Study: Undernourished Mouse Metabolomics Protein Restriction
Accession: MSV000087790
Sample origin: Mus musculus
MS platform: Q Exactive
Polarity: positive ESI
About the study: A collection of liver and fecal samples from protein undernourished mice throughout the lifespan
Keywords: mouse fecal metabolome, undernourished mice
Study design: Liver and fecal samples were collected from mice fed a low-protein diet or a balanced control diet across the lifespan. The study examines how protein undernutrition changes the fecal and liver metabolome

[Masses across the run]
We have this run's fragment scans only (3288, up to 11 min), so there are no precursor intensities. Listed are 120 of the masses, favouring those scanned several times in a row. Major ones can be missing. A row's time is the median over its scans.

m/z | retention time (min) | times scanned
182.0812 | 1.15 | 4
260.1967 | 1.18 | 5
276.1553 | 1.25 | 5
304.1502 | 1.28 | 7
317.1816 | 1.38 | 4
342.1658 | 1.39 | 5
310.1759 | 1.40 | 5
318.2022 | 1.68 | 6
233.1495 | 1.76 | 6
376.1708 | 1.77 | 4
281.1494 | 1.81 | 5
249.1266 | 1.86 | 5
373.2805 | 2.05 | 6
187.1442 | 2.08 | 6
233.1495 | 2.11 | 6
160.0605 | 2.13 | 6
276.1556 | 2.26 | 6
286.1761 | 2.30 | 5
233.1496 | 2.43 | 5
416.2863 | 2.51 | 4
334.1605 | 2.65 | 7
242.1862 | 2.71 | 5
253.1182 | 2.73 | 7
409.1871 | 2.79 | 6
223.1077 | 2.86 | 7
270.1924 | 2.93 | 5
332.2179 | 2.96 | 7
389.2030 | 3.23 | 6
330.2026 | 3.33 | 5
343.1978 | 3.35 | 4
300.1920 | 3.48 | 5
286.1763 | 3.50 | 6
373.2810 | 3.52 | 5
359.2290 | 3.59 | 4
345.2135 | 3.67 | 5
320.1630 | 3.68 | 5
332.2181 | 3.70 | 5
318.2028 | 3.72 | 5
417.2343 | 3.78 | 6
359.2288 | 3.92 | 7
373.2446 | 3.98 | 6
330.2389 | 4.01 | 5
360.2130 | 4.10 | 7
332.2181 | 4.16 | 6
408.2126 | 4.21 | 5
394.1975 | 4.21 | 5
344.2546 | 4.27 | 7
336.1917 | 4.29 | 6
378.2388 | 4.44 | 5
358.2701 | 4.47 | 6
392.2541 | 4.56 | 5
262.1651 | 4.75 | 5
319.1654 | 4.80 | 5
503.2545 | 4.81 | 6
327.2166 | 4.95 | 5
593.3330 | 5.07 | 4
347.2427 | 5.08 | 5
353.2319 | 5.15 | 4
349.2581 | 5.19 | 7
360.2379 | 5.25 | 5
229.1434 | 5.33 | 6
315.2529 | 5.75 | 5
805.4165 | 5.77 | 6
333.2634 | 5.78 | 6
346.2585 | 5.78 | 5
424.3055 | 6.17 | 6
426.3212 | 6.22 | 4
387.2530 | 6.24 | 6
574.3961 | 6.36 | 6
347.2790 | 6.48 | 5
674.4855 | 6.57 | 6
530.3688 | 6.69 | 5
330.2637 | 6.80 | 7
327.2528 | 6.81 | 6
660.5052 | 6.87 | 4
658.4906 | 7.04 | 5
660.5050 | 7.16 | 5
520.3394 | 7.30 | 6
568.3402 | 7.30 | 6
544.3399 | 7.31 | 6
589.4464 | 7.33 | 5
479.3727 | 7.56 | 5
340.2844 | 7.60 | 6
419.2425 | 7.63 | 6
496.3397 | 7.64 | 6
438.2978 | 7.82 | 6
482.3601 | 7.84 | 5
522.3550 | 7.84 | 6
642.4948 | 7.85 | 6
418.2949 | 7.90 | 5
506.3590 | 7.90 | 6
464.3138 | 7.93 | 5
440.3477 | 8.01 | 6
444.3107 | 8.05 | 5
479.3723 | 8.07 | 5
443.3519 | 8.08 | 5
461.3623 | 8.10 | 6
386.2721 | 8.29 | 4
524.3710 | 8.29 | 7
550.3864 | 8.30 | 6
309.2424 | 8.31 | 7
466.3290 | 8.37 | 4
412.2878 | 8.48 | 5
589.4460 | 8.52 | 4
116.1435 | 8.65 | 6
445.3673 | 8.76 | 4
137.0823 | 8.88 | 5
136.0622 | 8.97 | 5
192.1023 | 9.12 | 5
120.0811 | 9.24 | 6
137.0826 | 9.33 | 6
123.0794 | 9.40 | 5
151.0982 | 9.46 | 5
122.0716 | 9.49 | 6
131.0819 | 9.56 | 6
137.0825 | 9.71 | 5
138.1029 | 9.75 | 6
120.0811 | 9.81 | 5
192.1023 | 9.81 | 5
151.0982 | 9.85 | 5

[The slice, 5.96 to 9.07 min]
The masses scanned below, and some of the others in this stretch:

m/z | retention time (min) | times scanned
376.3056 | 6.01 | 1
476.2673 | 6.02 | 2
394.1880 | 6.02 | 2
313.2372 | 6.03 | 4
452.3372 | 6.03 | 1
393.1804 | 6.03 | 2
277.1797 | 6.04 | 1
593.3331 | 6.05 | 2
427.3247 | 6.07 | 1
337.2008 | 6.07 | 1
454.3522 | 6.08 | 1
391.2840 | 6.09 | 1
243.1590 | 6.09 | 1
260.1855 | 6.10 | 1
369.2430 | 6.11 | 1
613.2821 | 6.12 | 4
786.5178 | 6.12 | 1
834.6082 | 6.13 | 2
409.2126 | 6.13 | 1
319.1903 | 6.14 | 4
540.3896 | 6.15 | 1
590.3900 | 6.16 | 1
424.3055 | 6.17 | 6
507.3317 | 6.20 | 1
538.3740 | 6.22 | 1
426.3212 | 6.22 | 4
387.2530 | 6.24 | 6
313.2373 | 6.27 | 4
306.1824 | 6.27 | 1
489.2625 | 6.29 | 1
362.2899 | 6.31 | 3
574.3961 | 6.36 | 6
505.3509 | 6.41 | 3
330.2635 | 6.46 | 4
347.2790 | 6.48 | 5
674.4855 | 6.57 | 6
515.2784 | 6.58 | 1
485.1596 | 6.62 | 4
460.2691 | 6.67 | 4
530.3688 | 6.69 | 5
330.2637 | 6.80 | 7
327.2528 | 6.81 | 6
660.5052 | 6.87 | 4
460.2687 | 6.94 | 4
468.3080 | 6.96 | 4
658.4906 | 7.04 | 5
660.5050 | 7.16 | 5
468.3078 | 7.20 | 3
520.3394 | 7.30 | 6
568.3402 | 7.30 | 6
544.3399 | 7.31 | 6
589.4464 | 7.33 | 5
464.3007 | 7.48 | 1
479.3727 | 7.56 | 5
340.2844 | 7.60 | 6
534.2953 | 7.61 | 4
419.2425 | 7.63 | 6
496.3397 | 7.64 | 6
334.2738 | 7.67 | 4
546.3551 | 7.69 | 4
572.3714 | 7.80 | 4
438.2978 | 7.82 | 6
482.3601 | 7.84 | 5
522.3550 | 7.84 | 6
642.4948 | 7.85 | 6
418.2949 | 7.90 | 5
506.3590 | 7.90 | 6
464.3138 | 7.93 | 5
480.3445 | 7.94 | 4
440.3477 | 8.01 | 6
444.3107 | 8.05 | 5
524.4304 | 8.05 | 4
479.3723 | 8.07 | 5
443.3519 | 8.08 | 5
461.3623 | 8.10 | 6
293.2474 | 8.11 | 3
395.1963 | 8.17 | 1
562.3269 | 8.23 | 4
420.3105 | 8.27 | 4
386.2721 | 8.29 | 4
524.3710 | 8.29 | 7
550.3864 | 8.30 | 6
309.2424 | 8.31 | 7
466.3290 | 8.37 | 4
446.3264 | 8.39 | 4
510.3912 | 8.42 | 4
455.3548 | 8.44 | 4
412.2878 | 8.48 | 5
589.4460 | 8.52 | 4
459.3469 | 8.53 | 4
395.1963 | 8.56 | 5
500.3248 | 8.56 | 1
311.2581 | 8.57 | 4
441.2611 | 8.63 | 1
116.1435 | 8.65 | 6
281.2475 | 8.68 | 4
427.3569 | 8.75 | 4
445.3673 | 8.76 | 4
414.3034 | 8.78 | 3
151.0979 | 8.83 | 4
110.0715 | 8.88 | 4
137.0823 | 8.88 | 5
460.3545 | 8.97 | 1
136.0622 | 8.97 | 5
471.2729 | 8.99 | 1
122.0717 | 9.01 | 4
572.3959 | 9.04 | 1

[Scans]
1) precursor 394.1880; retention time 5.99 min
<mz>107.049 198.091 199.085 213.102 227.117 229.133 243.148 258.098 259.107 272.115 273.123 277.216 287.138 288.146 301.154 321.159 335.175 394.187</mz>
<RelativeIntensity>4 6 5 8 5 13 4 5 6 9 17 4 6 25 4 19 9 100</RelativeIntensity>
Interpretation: Reads as metal adduct ion.

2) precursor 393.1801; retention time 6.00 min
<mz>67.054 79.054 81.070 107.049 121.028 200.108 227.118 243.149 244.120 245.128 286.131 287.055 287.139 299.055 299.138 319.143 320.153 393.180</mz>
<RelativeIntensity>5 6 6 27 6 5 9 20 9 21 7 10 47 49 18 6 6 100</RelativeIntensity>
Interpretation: Ion formula probably C23H25N2O4+. This scan alone may not settle the call.
Peaks:
- m/z 67.054 C5H7+
- m/z 79.054 C6H7+
- m/z 81.070 C6H9+
- m/z 107.049 C7H7O+
- m/z 121.028 C7H5O2+
- m/z 200.108 C13H14NO+
- m/z 227.118 C14H15N2O+
- m/z 243.149 C15H19N2O+
- m/z 244.120 C14H16N2O2+•
- m/z 245.128 C14H17N2O2+
- m/z 286.131 C16H18N2O3+•
- m/z 287.139 C16H19N2O3+
- m/z 299.138 C17H19N2O3+ (C6H6O lost)
- m/z 319.143 C20H19N2O2+ (C3H6O2 lost)
- m/z 320.153 C20H20N2O2+•
- m/z 393.180 precursor

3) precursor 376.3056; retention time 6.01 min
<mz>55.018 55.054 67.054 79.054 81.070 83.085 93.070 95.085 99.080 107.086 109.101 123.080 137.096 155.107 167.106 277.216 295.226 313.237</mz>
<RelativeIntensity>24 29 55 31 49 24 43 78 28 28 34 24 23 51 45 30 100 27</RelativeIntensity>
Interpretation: Ion C20H42NO5+, likely [M+NH4]+ of C20H38O5; structure open. Class: Fatty Acyls.
Peaks:
- m/z 55.018 C3H3O+
- m/z 55.054 C4H7+
- m/z 67.054 C5H7+
- m/z 79.054 C6H7+
- m/z 81.070 C6H9+
- m/z 83.085 C6H11+
- m/z 93.070 C7H9+
- m/z 95.085 C7H11+
- m/z 99.080 C6H11O+
- m/z 107.086 C8H11+
- m/z 109.101 C8H13+
- m/z 123.080 C8H11O+
- m/z 137.096 C9H13O+
- m/z 155.107 C9H15O2+
- m/z 167.106 C10H15O2+
- m/z 277.216 C18H29O2+
- m/z 295.226 C18H31O3+
- m/z 313.237 C18H33O4+

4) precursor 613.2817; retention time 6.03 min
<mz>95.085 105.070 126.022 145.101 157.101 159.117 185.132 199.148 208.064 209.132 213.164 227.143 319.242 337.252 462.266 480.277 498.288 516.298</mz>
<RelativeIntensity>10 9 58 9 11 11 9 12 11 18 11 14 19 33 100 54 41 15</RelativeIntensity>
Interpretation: Composition C26H49N2O10S2+; not identified further. Class: Steroids and steroid derivatives.
Peaks:
- m/z 95.085 C7H11+
- m/z 105.070 C8H9+
- m/z 126.022 C2H8NO3S+
- m/z 145.101 C11H13+
- m/z 157.101 C12H13+
- m/z 159.117 C12H15+
- m/z 185.132 C14H17+
- m/z 199.148 C15H19+
- m/z 208.064 C7H14NO4S+
- m/z 213.164 C16H21+
- m/z 227.143 C16H19O+
- m/z 516.298 C26H46NO7S+ (H3NO3S lost)

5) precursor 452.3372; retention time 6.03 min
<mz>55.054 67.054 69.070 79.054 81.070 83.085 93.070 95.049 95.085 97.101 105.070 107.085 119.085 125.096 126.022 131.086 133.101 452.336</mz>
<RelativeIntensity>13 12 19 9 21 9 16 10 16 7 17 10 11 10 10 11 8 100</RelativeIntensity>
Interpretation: Ion formula probably C26H46NO5+. This scan alone may not settle the call.
Peaks:
- m/z 55.054 C4H7+
- m/z 67.054 C5H7+
- m/z 69.070 C5H9+
- m/z 79.054 C6H7+
- m/z 81.070 C6H9+
- m/z 83.085 C6H11+
- m/z 93.070 C7H9+
- m/z 95.049 C6H7O+
- m/z 95.085 C7H11+
- m/z 97.101 C7H13+
- m/z 105.070 C8H9+
- m/z 107.085 C8H11+
- m/z 119.085 C9H11+
- m/z 125.096 C8H13O+
- m/z 131.086 C10H11+
- m/z 133.101 C10H13+
- m/z 452.336 precursor

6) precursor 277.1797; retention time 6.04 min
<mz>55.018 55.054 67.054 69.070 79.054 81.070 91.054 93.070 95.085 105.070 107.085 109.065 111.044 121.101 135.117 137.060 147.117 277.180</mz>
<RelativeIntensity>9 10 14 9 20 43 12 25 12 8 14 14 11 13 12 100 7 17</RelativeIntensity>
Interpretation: Composition C17H25O3+; not identified further.
Peaks:
- m/z 55.018 C3H3O+
- m/z 55.054 C4H7+
- m/z 67.054 C5H7+
- m/z 69.070 C5H9+
- m/z 79.054 C6H7+
- m/z 81.070 C6H9+
- m/z 91.054 C7H7+
- m/z 93.070 C7H9+
- m/z 95.085 C7H11+
- m/z 105.070 C8H9+
- m/z 107.085 C8H11+
- m/z 109.065 C7H9O+
- m/z 111.044 C6H7O2+
- m/z 121.101 C9H13+
- m/z 135.117 C10H15+
- m/z 137.060 C8H9O2+
- m/z 147.117 C11H15+
- m/z 277.180 precursor

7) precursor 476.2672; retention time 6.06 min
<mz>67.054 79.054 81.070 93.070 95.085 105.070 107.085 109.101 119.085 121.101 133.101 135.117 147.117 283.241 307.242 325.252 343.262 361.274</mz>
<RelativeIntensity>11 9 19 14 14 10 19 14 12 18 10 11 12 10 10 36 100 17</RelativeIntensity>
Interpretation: Ion C23H42NO7S+, likely [M+NH4]+ of C23H38O7S; structure open. Class: Steroids and steroid derivatives.
Ranked candidates for C23H38O7S [M+NH4]+:
- CC(CC(=O)O)C1CCC2C3C(O)CC4CC(OS(=O)(=O)O)CCC4(C)C3CCC12C (in silico) (0.07)
- CC(CC(=O)O)C1CCC2C3C(OS(=O)(=O)O)CC4CC(O)CCC4(C)C3CCC12C (in silico) (0.06)
- Deoxycholic acid 3-sulfate, CC(CCC(=O)O)C1CCC2C3CCC4CC(OS(=O)(=O)O)CCC4(C)C3CC(O)C12 (0.03)
- none of these (0.84)
Peaks:
- m/z 67.054 C5H7+
- m/z 79.054 C6H7+
- m/z 81.070 C6H9+
- m/z 93.070 C7H9+
- m/z 95.085 C7H11+
- m/z 105.070 C8H9+
- m/z 107.085 C8H11+
- m/z 109.101 C8H13+
- m/z 119.085 C9H11+
- m/z 121.101 C9H13+
- m/z 133.101 C10H13+
- m/z 135.117 C10H15+
- m/z 147.117 C11H15+
- m/z 283.241 C21H31+

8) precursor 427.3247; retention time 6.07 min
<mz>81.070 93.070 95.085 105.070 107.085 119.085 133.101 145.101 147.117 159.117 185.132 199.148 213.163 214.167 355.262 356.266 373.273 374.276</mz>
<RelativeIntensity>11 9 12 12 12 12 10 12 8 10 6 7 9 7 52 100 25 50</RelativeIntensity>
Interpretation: Composition C24H44NO5+; not identified further. Class: Steroids and steroid derivatives. The selected precursor is its M+1 isotope peak.

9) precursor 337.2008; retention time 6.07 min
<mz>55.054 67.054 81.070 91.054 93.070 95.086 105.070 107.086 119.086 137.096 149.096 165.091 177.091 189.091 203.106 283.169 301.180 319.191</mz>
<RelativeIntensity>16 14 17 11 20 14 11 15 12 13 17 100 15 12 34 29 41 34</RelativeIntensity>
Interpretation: Composition C19H29O5+; not identified further.
Peaks:
- m/z 55.054 C4H7+
- m/z 67.054 C5H7+
- m/z 81.070 C6H9+
- m/z 91.054 C7H7+
- m/z 93.070 C7H9+
- m/z 95.086 C7H11+
- m/z 105.070 C8H9+
- m/z 107.086 C8H11+
- m/z 119.086 C9H11+
- m/z 137.096 C9H13O+
- m/z 149.096 C10H13O+
- m/z 165.091 C10H13O2+
- m/z 177.091 C11H13O2+
- m/z 189.091 C12H13O2+
- m/z 203.106 C13H15O2+
- m/z 283.169 C19H23O2+ (3 H2O lost)
- m/z 301.180 C19H25O3+ (2 H2O lost)

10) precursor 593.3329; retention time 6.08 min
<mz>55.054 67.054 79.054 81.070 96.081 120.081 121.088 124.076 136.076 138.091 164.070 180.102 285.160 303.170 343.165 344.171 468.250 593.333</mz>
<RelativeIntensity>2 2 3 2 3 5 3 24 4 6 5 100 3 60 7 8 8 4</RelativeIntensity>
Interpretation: [M+H]+ of C33H44N4O6, probably Urobilinogen, CCC1=C(C)C(Cc2[nH]c(Cc3[nH]c(CC4NC(=O)C(C)=C4CC)c(C)c3CCC(=O)O)c(CCC(=O)O)c2C)NC1=O. Class: Tetrapyrroles and derivatives.
Ranked candidates for C33H44N4O6 [M+H]+:
- Urobilinogen, CCC1=C(C)C(Cc2[nH]c(Cc3[nH]c(CC4NC(=O)C(C)=C4CC)c(C)c3CCC(=O)O)c(CCC(=O)O)c2C)NC1=O (0.70)
- CCC1=C(C)C(Cc2[nH]c(Cc3[nH]c(CC4NC(=O)C(CC)=C4C)c(C)c3CCC(=O)O)c(CCC(=O)O)c2C)NC1=O (0.06)
- none of these (0.24)
Peaks:
- m/z 120.081 C8H10N+
- m/z 124.076 C7H10NO+
- m/z 136.076 C8H10NO+
- m/z 138.091 C8H12NO+
- m/z 164.070 C9H10NO2+
- m/z 180.102 C10H14NO2+
- m/z 303.170 C17H23N2O3+
- m/z 343.165 C19H23N2O4+
- m/z 593.333 precursor

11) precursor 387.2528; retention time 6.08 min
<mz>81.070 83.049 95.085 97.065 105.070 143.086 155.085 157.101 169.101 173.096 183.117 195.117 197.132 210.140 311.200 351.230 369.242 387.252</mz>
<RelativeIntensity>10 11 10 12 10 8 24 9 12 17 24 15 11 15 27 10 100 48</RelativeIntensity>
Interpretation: Composition C24H35O4+; not identified further. Class: Steroids and steroid derivatives.
Ranked candidates:
- 12alpha-hydroxy-3-oxochola-4,6-dien-24-oate, CC(CCC(=O)O)C1CCC2C3C=CC4=CC(=O)CCC4(C)C3CC(O)C12C as [M+H]+ (0.30)
- 7alpha,12alpha-dihydroxy-3-oxochol-4-en-24-oate, CC(CCC(=O)O)C1CCC2C3C(O)CC4=CC(=O)CCC4(C)C3CC(O)C12C as [M+H-H2O]+ (0.05)
- none of these (0.65)
Peaks:
- m/z 81.070 C6H9+
- m/z 83.049 C5H7O+
- m/z 95.085 C7H11+
- m/z 97.065 C6H9O+
- m/z 105.070 C8H9+
- m/z 143.086 C11H11+
- m/z 155.085 C12H11+
- m/z 157.101 C12H13+
- m/z 169.101 C13H13+
- m/z 173.096 C12H13O+
- m/z 183.117 C14H15+
- m/z 195.117 C15H15+
- m/z 197.132 C15H17+
- m/z 210.140 C16H18+•
- m/z 311.200 C21H27O2+ (C3H8O2 lost)
- m/z 351.230 C24H31O2+ (2 H2O lost)
- m/z 369.242 C24H33O3+ (H2O lost)
- m/z 387.252 precursor

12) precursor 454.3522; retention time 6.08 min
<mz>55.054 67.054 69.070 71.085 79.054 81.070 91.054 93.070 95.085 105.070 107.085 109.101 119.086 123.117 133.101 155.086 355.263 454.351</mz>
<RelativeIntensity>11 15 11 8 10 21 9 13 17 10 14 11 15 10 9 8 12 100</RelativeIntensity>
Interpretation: Ion formula probably C26H48NO5+.
Peaks:
- m/z 55.054 C4H7+
- m/z 67.054 C5H7+
- m/z 69.070 C5H9+
- m/z 71.085 C5H11+
- m/z 79.054 C6H7+
- m/z 81.070 C6H9+
- m/z 91.054 C7H7+
- m/z 93.070 C7H9+
- m/z 95.085 C7H11+
- m/z 105.070 C8H9+
- m/z 107.085 C8H11+
- m/z 109.101 C8H13+
- m/z 119.086 C9H11+
- m/z 123.117 C9H15+
- m/z 133.101 C10H13+
- m/z 155.086 C12H11+
- m/z 355.263 C24H35O2+
- m/z 454.351 precursor

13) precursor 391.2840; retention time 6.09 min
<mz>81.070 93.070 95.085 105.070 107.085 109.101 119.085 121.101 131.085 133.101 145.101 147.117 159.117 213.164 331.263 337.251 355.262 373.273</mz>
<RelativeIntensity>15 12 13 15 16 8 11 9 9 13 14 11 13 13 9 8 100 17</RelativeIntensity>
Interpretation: Putatively cholic acid (C24H40O5, [M+H-H2O]+): CC(CCC(=O)O)C1CCC2C3C(O)CC4CC(O)CCC4(C)C3CC(O)C12C. Compound class: Lipids and lipid-like molecules > Steroids and steroid derivatives.
Peaks:
- m/z 81.070 C6H9+
- m/z 93.070 C7H9+
- m/z 95.085 C7H11+
- m/z 105.070 C8H9+
- m/z 107.085 C8H11+
- m/z 109.101 C8H13+
- m/z 119.085 C9H11+
- m/z 121.101 C9H13+
- m/z 131.085 C10H11+
- m/z 133.101 C10H13+
- m/z 145.101 C11H13+
- m/z 147.117 C11H15+
- m/z 159.117 C12H15+
- m/z 213.164 C16H21+
- m/z 337.251 C24H33O+ (3 H2O lost)
- m/z 355.262 C24H35O2+ (2 H2O lost)
- m/z 373.273 C24H37O3+ (H2O lost)

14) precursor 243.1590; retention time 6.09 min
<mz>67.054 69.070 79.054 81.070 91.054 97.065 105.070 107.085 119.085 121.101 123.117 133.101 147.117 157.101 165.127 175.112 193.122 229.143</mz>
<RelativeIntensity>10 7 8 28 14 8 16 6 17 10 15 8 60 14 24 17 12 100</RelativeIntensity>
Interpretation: Composition C13H23O4+; not identified further.
Peaks:
- m/z 67.054 C5H7+
- m/z 69.070 C5H9+
- m/z 79.054 C6H7+
- m/z 81.070 C6H9+
- m/z 91.054 C7H7+
- m/z 97.065 C6H9O+
- m/z 105.070 C8H9+
- m/z 107.085 C8H11+
- m/z 119.085 C9H11+
- m/z 121.101 C9H13+
- m/z 123.117 C9H15+
- m/z 133.101 C10H13+
- m/z 147.117 C11H15+
- m/z 157.101 C12H13+
- m/z 165.127 C11H17O+ (C2H6O3 lost)
- m/z 175.112 C12H15O+
- m/z 193.122 C12H17O2+
- m/z 229.143 C12H21O4+ (CH2 lost)

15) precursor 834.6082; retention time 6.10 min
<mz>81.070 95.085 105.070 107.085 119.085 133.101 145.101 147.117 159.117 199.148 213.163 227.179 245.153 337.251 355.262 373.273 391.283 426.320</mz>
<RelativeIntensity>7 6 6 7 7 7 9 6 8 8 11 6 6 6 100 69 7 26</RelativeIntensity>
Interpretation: Appears at about the same time as scan 13, and together they fit one molecule, C24H40O5, as [M+H-H2O]+ there and [2M+NH4]+ here. [2M+NH4]+ of C24H40O5; best candidate, uncertain: cholic acid, CC(CCC(=O)O)C1CCC2C3C(O)CC4CC(O)CCC4(C)C3CC(O)C12C. Class: Steroids and steroid derivatives. Another ion of the same compound would help confirm this.
Peaks:
- m/z 81.070 C6H9+
- m/z 95.085 C7H11+
- m/z 105.070 C8H9+
- m/z 107.085 C8H11+
- m/z 119.085 C9H11+
- m/z 133.101 C10H13+
- m/z 145.101 C11H13+
- m/z 147.117 C11H15+
- m/z 159.117 C12H15+
- m/z 199.148 C15H19+
- m/z 213.163 C16H21+
- m/z 227.179 C17H23+
- m/z 245.153 C16H21O2+
- m/z 337.251 C24H33O+
- m/z 355.262 C24H35O2+
- m/z 373.273 C24H37O3+
- m/z 391.283 C24H39O4+
- m/z 426.320 C24H44NO5+

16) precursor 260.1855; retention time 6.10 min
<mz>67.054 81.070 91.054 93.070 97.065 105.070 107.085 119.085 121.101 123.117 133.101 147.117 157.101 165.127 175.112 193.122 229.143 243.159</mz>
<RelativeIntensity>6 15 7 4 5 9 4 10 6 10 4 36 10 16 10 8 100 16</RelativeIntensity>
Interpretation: Composition C13H26NO4+; not identified further.
Peaks:
- m/z 67.054 C5H7+
- m/z 81.070 C6H9+
- m/z 91.054 C7H7+
- m/z 97.065 C6H9O+
- m/z 105.070 C8H9+
- m/z 119.085 C9H11+
- m/z 121.101 C9H13+
- m/z 123.117 C9H15+
- m/z 147.117 C11H15+
- m/z 157.101 C12H13+
- m/z 165.127 C11H17O+
- m/z 175.112 C12H15O+
- m/z 193.122 C12H17O2+
- m/z 229.143 C12H21O4+ (CH5N lost)
- m/z 243.159 C13H23O4+ (NH3 lost)

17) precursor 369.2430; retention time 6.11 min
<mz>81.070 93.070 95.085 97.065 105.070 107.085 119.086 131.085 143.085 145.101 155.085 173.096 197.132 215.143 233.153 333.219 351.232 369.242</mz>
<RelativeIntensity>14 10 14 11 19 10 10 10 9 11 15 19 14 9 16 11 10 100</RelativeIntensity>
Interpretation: Ion formula probably C24H33O3+.
Peaks:
- m/z 81.070 C6H9+
- m/z 93.070 C7H9+
- m/z 95.085 C7H11+
- m/z 97.065 C6H9O+
- m/z 105.070 C8H9+
- m/z 107.085 C8H11+
- m/z 119.086 C9H11+
- m/z 131.085 C10H11+
- m/z 143.085 C11H11+
- m/z 145.101 C11H13+
- m/z 155.085 C12H11+
- m/z 173.096 C12H13O+
- m/z 197.132 C15H17+
- m/z 215.143 C15H19O+
- m/z 233.153 C15H21O2+
- m/z 351.232 C24H31O2+ (H2O lost)
- m/z 369.242 precursor

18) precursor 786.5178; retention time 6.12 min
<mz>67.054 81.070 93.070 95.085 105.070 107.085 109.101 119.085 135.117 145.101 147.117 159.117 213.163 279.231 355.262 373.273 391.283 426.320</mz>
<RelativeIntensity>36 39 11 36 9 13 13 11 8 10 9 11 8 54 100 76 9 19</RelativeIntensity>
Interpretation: By mass alone: 159.117 C12H15+, 147.117 C11H15+, 145.101 C11H13+, 135.117 C10H15+, 119.085 C9H11+, 109.101 C8H13+, 107.085 C8H11+, 105.070 C8H9+, 95.085 C7H11+, 93.070 C7H9+, 81.070 C6H9+, 67.054 C5H7+.

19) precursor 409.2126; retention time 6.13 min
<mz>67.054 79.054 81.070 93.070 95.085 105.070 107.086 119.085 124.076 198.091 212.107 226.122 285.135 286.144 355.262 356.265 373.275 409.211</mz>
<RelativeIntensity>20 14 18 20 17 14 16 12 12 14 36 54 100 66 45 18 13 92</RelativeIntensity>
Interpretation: Ion formula probably C24H29N2O4+. This scan alone may not settle the call.
Peaks:
- m/z 67.054 C5H7+
- m/z 79.054 C6H7+
- m/z 81.070 C6H9+
- m/z 93.070 C7H9+
- m/z 95.085 C7H11+
- m/z 105.070 C8H9+
- m/z 107.086 C8H11+
- m/z 119.085 C9H11+
- m/z 124.076 C7H10NO+
- m/z 198.091 C13H12NO+
- m/z 212.107 C14H14NO+
- m/z 226.122 C15H16NO+
- m/z 285.135 C17H19NO3+•
- m/z 286.144 C17H20NO3+
- m/z 409.211 precursor

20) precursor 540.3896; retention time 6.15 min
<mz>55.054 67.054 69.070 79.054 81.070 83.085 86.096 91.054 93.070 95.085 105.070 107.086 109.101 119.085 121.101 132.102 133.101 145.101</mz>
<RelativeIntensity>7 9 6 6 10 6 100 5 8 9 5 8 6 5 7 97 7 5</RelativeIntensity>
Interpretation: Ion formula probably C30H54NO7+. Another ion of the same compound would help confirm this.
Peaks:
- m/z 55.054 C4H7+
- m/z 67.054 C5H7+
- m/z 69.070 C5H9+
- m/z 79.054 C6H7+
- m/z 81.070 C6H9+
- m/z 83.085 C6H11+
- m/z 86.096 C5H12N+
- m/z 91.054 C7H7+
- m/z 93.070 C7H9+
- m/z 95.085 C7H11+
- m/z 105.070 C8H9+
- m/z 107.086 C8H11+
- m/z 109.101 C8H13+
- m/z 119.085 C9H11+
- m/z 121.101 C9H13+
- m/z 132.102 C6H14NO2+
- m/z 133.101 C10H13+
- m/z 145.101 C11H13+

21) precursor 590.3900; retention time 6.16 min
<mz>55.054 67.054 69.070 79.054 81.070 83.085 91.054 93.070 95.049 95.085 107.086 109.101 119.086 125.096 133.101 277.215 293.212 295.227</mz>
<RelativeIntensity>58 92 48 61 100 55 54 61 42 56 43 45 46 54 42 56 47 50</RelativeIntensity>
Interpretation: Formula candidates: C30H56NO10+, score 0.78. Assuming C30H56NO10+: assigned product ions: 295.227 C18H31O3+, 293.212 C18H29O3+, 277.215 C18H29O2+, 133.101 C10H13+, 125.096 C8H13O+, 119.086 C9H11+, 109.101 C8H13+, 107.086 C8H11+, 95.085 C7H11+, 95.049 C6H7O+, 93.070 C7H9+, 91.054 C7H7+, 83.085 C6H11+, 81.070 C6H9+, 79.054 C6H7+, 69.070 C5H9+, 67.054 C5H7+, 55.054 C4H7+.

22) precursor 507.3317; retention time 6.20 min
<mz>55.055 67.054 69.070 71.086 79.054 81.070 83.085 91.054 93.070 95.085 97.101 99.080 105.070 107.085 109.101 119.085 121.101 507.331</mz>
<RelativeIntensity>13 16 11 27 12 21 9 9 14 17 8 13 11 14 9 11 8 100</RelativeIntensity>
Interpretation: Best formula C29H46O7 as [M+H]+; not identified further.
Peaks:
- m/z 55.055 C4H7+
- m/z 67.054 C5H7+
- m/z 69.070 C5H9+
- m/z 71.086 C5H11+
- m/z 79.054 C6H7+
- m/z 81.070 C6H9+
- m/z 83.085 C6H11+
- m/z 91.054 C7H7+
- m/z 93.070 C7H9+
- m/z 95.085 C7H11+
- m/z 97.101 C7H13+
- m/z 99.080 C6H11O+
- m/z 105.070 C8H9+
- m/z 107.085 C8H11+
- m/z 109.101 C8H13+
- m/z 119.085 C9H11+
- m/z 121.101 C9H13+
- m/z 507.331 precursor

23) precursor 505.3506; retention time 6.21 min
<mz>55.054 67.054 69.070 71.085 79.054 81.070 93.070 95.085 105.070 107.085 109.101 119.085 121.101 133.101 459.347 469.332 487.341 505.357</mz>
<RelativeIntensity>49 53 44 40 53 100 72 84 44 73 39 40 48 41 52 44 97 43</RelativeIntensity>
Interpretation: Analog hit: Ergosta-7,24(28)-dien-6-one, 2,3,14,20,22-pentahydroxy-, (2beta,3beta,5beta,22R)- | C=C(CC(O)C(C)(O)C1CCC2(O)C3=CC(=O)C4CC(O)C(O)CC4(C)C3CCC12C)C(C)C | [M+H]+ | delta +28.0313 | +C2H4. Ion C30H49O6+, neutral C30H48O6. The scaffold is a hypothesis.
Peaks:
- m/z 55.054 C4H7+
- m/z 67.054 C5H7+
- m/z 69.070 C5H9+
- m/z 79.054 C6H7+
- m/z 81.070 C6H9+
- m/z 93.070 C7H9+
- m/z 95.085 C7H11+
- m/z 105.070 C8H9+
- m/z 107.085 C8H11+
- m/z 109.101 C8H13+
- m/z 119.085 C9H11+
- m/z 121.101 C9H13+
- m/z 133.101 C10H13+
- m/z 505.357 precursor

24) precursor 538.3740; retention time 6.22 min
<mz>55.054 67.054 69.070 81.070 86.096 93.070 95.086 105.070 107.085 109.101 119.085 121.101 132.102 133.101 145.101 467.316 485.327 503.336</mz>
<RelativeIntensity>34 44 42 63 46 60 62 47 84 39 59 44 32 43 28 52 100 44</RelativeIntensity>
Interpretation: Composition C30H52NO7+; not identified further. This scan alone may not settle the call.
Peaks:
- m/z 55.054 C4H7+
- m/z 67.054 C5H7+
- m/z 69.070 C5H9+
- m/z 81.070 C6H9+
- m/z 93.070 C7H9+
- m/z 95.086 C7H11+
- m/z 105.070 C8H9+
- m/z 107.085 C8H11+
- m/z 109.101 C8H13+
- m/z 119.085 C9H11+
- m/z 121.101 C9H13+
- m/z 133.101 C10H13+
- m/z 145.101 C11H13+
- m/z 467.316 C30H43O4+
- m/z 485.327 C30H45O5+ (2 H2O + NH3 lost)
- m/z 503.336 C30H47O6+ (H2O + NH3 lost)

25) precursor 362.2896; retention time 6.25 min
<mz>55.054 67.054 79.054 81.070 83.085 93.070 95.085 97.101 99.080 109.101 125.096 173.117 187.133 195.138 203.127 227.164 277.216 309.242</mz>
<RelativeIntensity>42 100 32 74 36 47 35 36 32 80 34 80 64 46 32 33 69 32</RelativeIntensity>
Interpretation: Ion C19H40NO5+, likely [M+NH4]+ of C19H36O5; structure open. Class: Fatty Acyls.
Peaks:
- m/z 55.054 C4H7+
- m/z 67.054 C5H7+
- m/z 79.054 C6H7+
- m/z 81.070 C6H9+
- m/z 83.085 C6H11+
- m/z 93.070 C7H9+
- m/z 95.085 C7H11+
- m/z 97.101 C7H13+
- m/z 99.080 C6H11O+
- m/z 109.101 C8H13+
- m/z 125.096 C8H13O+
- m/z 173.117 C9H17O3+
- m/z 187.133 C10H19O3+
- m/z 195.138 C12H19O2+
- m/z 203.127 C10H19O4+
- m/z 277.216 C18H29O2+
- m/z 309.242 C19H33O3+ (2 H2O + NH3 lost)

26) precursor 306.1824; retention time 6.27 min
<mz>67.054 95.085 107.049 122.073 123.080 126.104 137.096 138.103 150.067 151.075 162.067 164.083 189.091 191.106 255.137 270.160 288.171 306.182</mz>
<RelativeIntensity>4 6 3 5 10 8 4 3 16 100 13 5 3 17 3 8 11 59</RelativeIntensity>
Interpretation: Losses from the precursor: H2O to 288.171. By mass alone: 123.080 C8H11O+, 95.085 C7H11+.

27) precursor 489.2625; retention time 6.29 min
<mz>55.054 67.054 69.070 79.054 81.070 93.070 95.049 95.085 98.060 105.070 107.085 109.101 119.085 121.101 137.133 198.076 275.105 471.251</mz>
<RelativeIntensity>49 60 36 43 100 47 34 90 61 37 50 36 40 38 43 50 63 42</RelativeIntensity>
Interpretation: Formula candidates: C23H41N2O7S+, score 0.83. If right, neutral C23H40N2O7S, [M+H]+. Assuming C23H41N2O7S+: assigned product ions: 471.251 C23H39N2O6S+, 275.105 C11H19N2O4S+, 198.076 C9H12NO4+, 137.133 C10H17+, 121.101 C9H13+, 119.085 C9H11+, 109.101 C8H13+, 107.085 C8H11+, 105.070 C8H9+, 98.060 C5H8NO+, 95.085 C7H11+, 95.049 C6H7O+, 93.070 C7H9+, 81.070 C6H9+, 79.054 C6H7+, 69.070 C5H9+, 67.054 C5H7+, 55.054 C4H7+.

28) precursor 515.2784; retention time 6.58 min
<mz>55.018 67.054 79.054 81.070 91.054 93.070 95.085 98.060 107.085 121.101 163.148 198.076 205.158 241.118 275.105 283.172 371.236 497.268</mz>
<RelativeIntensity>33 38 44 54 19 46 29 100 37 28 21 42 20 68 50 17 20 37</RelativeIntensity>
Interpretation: Losses from the precursor: H2O to 497.268. By mass alone: 163.148 C12H19+, 121.101 C9H13+, 107.085 C8H11+, 98.060 C5H8NO+, 95.085 C7H11+, 93.070 C7H9+, 91.054 C7H7+, 81.070 C6H9+, 79.054 C6H7+, 67.054 C5H7+, 55.018 C3H3O+. Often a marker: 91.054 (benzyl or tropylium); isomers are possible. Formula candidates: C25H43N2O7S+, score 0.46.

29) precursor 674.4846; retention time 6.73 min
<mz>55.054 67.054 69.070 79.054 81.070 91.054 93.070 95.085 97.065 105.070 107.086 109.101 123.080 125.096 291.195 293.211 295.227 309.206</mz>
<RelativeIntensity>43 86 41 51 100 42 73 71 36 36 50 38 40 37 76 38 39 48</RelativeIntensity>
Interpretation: By mass alone: 125.096 C8H13O+, 123.080 C8H11O+, 109.101 C8H13+, 107.086 C8H11+, 105.070 C8H9+, 97.065 C6H9O+, 95.085 C7H11+, 93.070 C7H9+, 91.054 C7H7+, 81.070 C6H9+, 79.054 C6H7+, 69.070 C5H9+, 67.054 C5H7+, 55.054 C4H7+. Often a marker: 91.054 (benzyl or tropylium); isomers are possible. Formula candidates: C36H68NO10+, score 0.50.

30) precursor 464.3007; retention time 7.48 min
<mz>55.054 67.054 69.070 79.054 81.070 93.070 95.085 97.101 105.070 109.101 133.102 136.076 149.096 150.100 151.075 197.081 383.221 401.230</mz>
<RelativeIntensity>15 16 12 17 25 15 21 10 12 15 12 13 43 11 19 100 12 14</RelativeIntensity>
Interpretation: Ion formula probably C26H42NO6+.
Peaks:
- m/z 55.054 C4H7+
- m/z 67.054 C5H7+
- m/z 69.070 C5H9+
- m/z 79.054 C6H7+
- m/z 81.070 C6H9+
- m/z 93.070 C7H9+
- m/z 95.085 C7H11+
- m/z 97.101 C7H13+
- m/z 105.070 C8H9+
- m/z 109.101 C8H13+
- m/z 133.102 C10H13+
- m/z 149.096 C10H13O+
- m/z 151.075 C9H11O2+
- m/z 197.081 C10H13O4+
- m/z 383.221 C24H31O4+

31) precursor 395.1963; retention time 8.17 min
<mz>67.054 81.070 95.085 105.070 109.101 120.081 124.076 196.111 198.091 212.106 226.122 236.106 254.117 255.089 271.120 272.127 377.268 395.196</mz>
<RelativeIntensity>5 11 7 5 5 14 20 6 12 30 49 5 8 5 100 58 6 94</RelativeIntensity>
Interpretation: Ion C23H27N2O4+, likely [M+H]+ of C23H26N2O4; structure open. This scan alone may not settle the call.
Peaks:
- m/z 67.054 C5H7+
- m/z 81.070 C6H9+
- m/z 95.085 C7H11+
- m/z 105.070 C8H9+
- m/z 109.101 C8H13+
- m/z 120.081 C8H10N+
- m/z 124.076 C7H10NO+
- m/z 196.111 C14H14N+
- m/z 198.091 C13H12NO+
- m/z 212.106 C14H14NO+
- m/z 226.122 C15H16NO+
- m/z 236.106 C16H14NO+
- m/z 254.117 C16H16NO2+
- m/z 271.120 C16H17NO3+•
- m/z 272.127 C16H18NO3+
- m/z 395.196 precursor

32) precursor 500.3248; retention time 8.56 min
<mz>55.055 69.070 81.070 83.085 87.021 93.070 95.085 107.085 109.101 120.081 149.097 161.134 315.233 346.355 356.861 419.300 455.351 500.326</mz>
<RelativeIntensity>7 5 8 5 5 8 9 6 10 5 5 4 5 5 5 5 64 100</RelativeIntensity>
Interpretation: By mass alone: 120.081 C8H10N+, 109.101 C8H13+, 107.085 C8H11+, 95.085 C7H11+, 93.070 C7H9+, 83.085 C6H11+, 81.070 C6H9+, 69.070 C5H9+, 55.055 C4H7+.

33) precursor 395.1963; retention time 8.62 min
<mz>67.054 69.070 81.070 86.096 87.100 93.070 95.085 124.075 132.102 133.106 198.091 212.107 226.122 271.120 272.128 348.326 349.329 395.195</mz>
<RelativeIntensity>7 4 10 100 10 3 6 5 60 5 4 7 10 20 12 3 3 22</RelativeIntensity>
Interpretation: Ion formula probably C23H27N2O4+.
Peaks:
- m/z 67.054 C5H7+
- m/z 81.070 C6H9+
- m/z 86.096 C5H12N+
- m/z 95.085 C7H11+
- m/z 124.075 C7H10NO+
- m/z 132.102 C6H14NO2+
- m/z 212.107 C14H14NO+
- m/z 226.122 C15H16NO+
- m/z 271.120 C16H17NO3+•
- m/z 272.128 C16H18NO3+
- m/z 395.195 precursor

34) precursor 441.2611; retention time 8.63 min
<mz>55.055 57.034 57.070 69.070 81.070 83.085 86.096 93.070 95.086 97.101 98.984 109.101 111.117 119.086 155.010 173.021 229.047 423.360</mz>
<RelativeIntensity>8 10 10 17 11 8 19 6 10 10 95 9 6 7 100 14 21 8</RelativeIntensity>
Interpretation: By mass alone: 119.086 C9H11+, 111.117 C8H15+, 109.101 C8H13+, 97.101 C7H13+, 95.086 C7H11+, 93.070 C7H9+, 86.096 C5H12N+, 83.085 C6H11+, 81.070 C6H9+, 69.070 C5H9+, 57.070 C4H9+, 57.034 C3H5O+, 55.055 C4H7+. Often a marker: 86.096 (leucine or isoleucine immonium); isomers are possible.

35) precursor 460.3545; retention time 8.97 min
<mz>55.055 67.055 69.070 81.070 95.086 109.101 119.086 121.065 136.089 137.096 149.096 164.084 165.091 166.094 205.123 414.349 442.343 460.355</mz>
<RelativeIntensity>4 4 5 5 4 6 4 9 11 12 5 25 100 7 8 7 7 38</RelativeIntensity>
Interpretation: Formula candidates: C25H51NO4P+, score 0.80; C27H46N3O3+, score 0.15. If right, neutral C25H50NO4P, [M+H]+. Assuming C25H51NO4P+: assigned ions: 442.343 C25H49NO3P+, 149.096 C10H13O+, 137.096 C9H13O+, 121.065 C8H9O+, 119.086 C9H11+, 109.101 C8H13+, 95.086 C7H11+, 81.070 C6H9+, 69.070 C5H9+, 67.055 C5H7+, 55.055 C4H7+.

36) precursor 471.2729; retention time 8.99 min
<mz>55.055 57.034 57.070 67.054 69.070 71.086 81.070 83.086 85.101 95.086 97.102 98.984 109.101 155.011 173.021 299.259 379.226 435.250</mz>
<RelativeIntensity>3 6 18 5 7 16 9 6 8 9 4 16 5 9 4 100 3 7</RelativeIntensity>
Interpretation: Probably LPG 15:0, C21H43O9P, as [M+H]+.
Peaks:
- m/z 57.034 C3H5O+
- m/z 57.070 C4H9+
- m/z 67.054 C5H7+
- m/z 69.070 C5H9+
- m/z 71.086 C5H11+
- m/z 81.070 C6H9+
- m/z 83.086 C6H11+
- m/z 85.101 C6H13+
- m/z 95.086 C7H11+
- m/z 98.984 H4O4P+
- m/z 109.101 C8H13+
- m/z 155.011 C3H8O5P+
- m/z 173.021 C3H10O6P+
- m/z 299.259 C18H35O3+
- m/z 435.250 C21H40O7P+ (2 H2O lost)

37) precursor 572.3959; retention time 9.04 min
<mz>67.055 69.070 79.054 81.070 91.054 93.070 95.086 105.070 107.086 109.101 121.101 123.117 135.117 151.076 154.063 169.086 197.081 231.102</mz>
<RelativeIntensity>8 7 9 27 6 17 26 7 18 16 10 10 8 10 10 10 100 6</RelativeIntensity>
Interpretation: Ion C34H54NO6+, likely [M+NH4]+ of C34H50O6; structure open.
Peaks:
- m/z 67.055 C5H7+
- m/z 69.070 C5H9+
- m/z 79.054 C6H7+
- m/z 81.070 C6H9+
- m/z 91.054 C7H7+
- m/z 93.070 C7H9+
- m/z 95.086 C7H11+
- m/z 105.070 C8H9+
- m/z 107.086 C8H11+
- m/z 109.101 C8H13+
- m/z 121.101 C9H13+
- m/z 123.117 C9H15+
- m/z 135.117 C10H15+
- m/z 151.076 C9H11O2+
- m/z 154.063 C8H10O3+•
- m/z 169.086 C9H13O3+
- m/z 197.081 C10H13O4+
- m/z 231.102 C14H15O3+

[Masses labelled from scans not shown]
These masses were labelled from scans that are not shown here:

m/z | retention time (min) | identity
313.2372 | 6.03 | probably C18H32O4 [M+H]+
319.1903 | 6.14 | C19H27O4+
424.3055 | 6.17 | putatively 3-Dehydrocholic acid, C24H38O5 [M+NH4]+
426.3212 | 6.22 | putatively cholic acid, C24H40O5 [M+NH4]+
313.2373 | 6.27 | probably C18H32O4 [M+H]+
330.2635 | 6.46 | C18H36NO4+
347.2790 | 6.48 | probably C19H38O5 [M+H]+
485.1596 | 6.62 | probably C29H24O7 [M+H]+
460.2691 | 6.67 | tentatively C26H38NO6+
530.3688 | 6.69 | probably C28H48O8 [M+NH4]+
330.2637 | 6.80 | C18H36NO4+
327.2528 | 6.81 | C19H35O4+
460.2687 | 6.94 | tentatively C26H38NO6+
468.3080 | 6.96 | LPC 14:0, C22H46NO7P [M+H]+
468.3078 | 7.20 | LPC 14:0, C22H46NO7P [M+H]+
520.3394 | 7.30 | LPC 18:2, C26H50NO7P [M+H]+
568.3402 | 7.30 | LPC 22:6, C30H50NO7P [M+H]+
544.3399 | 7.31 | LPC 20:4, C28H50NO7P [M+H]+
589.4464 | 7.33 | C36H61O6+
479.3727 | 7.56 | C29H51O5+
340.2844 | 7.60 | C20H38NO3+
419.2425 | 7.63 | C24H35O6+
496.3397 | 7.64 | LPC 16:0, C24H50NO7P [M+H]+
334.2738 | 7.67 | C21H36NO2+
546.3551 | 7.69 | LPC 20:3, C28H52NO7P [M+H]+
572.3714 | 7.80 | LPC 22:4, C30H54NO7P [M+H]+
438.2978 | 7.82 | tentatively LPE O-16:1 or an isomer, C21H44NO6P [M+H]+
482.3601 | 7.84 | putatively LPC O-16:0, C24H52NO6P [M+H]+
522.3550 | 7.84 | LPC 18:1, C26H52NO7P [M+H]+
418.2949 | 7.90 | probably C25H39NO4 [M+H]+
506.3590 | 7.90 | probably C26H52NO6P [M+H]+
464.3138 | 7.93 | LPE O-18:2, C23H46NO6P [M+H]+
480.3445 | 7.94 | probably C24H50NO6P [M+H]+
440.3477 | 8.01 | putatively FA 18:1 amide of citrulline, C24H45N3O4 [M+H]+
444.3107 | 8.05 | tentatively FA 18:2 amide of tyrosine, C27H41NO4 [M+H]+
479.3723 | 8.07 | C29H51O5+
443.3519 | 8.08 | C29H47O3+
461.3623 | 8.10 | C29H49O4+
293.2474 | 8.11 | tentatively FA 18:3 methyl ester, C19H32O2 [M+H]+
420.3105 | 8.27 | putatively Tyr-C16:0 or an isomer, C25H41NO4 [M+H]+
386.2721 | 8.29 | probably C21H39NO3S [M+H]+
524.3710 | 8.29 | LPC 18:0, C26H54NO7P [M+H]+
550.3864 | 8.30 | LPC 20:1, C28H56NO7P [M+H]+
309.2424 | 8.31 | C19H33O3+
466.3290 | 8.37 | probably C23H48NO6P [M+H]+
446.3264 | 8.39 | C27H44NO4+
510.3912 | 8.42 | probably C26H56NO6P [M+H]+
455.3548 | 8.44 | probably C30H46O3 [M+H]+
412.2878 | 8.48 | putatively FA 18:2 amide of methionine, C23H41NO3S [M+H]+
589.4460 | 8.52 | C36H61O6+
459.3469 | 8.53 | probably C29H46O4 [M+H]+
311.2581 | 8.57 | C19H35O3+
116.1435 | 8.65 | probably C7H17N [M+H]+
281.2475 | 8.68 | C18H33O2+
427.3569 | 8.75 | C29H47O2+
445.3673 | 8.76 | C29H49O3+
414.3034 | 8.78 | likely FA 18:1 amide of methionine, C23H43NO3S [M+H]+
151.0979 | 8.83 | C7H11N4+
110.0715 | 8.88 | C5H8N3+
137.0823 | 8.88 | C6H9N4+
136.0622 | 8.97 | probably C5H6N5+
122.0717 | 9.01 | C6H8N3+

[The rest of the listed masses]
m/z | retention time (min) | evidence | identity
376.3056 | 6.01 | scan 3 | probably C20H38O5 [M+NH4]+
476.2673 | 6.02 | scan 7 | probably C23H38O7S [M+NH4]+
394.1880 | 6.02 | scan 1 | probably a metal adduct ion
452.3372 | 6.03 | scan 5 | tentatively C26H46NO5+
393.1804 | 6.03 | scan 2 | tentatively C23H25N2O4+
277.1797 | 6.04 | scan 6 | C17H25O3+
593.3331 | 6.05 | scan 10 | likely Urobilinogen, C33H44N4O6 [M+H]+
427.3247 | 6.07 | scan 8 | perhaps an isotope peak of C24H44NO5+
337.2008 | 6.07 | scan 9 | C19H29O5+
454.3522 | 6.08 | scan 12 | tentatively C26H48NO5+
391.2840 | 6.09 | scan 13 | putatively cholic acid, C24H40O5 [M+H-H2O]+
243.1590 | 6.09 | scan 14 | C13H23O4+
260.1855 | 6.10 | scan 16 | C13H26NO4+
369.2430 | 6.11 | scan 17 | tentatively C24H33O3+
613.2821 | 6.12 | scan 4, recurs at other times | C26H49N2O10S2+ (perhaps background, or a peak's tail)
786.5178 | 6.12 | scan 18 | unlabelled
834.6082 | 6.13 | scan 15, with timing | probably [2M+NH4]+ of the molecule that gives 391.2840 (putatively cholic acid)
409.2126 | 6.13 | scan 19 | tentatively C24H29N2O4+
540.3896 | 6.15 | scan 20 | tentatively C30H54NO7+
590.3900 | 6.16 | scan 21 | unlabelled
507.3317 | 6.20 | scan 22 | probably C29H46O7 [M+H]+
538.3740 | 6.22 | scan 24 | probably C30H52NO7+
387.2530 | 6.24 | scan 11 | C24H35O4+
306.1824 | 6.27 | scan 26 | unlabelled
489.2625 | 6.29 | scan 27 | unlabelled
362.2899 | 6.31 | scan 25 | probably C19H36O5 [M+NH4]+
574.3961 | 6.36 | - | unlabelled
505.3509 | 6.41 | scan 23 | probably C30H48O6 [M+H]+
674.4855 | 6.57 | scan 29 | unlabelled
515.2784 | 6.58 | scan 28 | unlabelled
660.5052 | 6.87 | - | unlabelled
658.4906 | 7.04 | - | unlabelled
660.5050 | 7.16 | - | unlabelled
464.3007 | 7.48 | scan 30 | tentatively C26H42NO6+
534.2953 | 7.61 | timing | probably [M+K]+ of the molecule that gives 496.3397 (LPC 16:0)
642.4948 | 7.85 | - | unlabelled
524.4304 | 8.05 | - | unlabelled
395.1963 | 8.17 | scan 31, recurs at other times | probably C23H26N2O4 [M+H]+ (perhaps background, or a peak's tail)
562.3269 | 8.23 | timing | probably [M+K]+ of the molecule that gives 524.3710 (LPC 18:0)
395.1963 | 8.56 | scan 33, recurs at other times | tentatively C23H27N2O4+ (perhaps background, or a peak's tail)
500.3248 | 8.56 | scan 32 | unlabelled
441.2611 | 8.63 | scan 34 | unlabelled
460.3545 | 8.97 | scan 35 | unlabelled
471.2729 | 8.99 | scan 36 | likely LPG 15:0, C21H43O9P [M+H]+
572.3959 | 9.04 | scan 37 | probably C34H50O6 [M+NH4]+

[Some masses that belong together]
- At 6.09 min, 2 masses probably come from one molecule, putatively cholic acid (C24H40O5): 391.2840 [M+H-H2O]+ and 834.6082 [2M+NH4]+.
- At 7.64 min, 2 masses probably come from one molecule, LPC 16:0 (C24H50NO7P): 496.3397 [M+H]+ and 534.2953 [M+K]+.
- At 8.29 min, 2 masses probably come from one molecule, LPC 18:0 (C26H54NO7P): 524.3710 [M+H]+ and 562.3269 [M+K]+.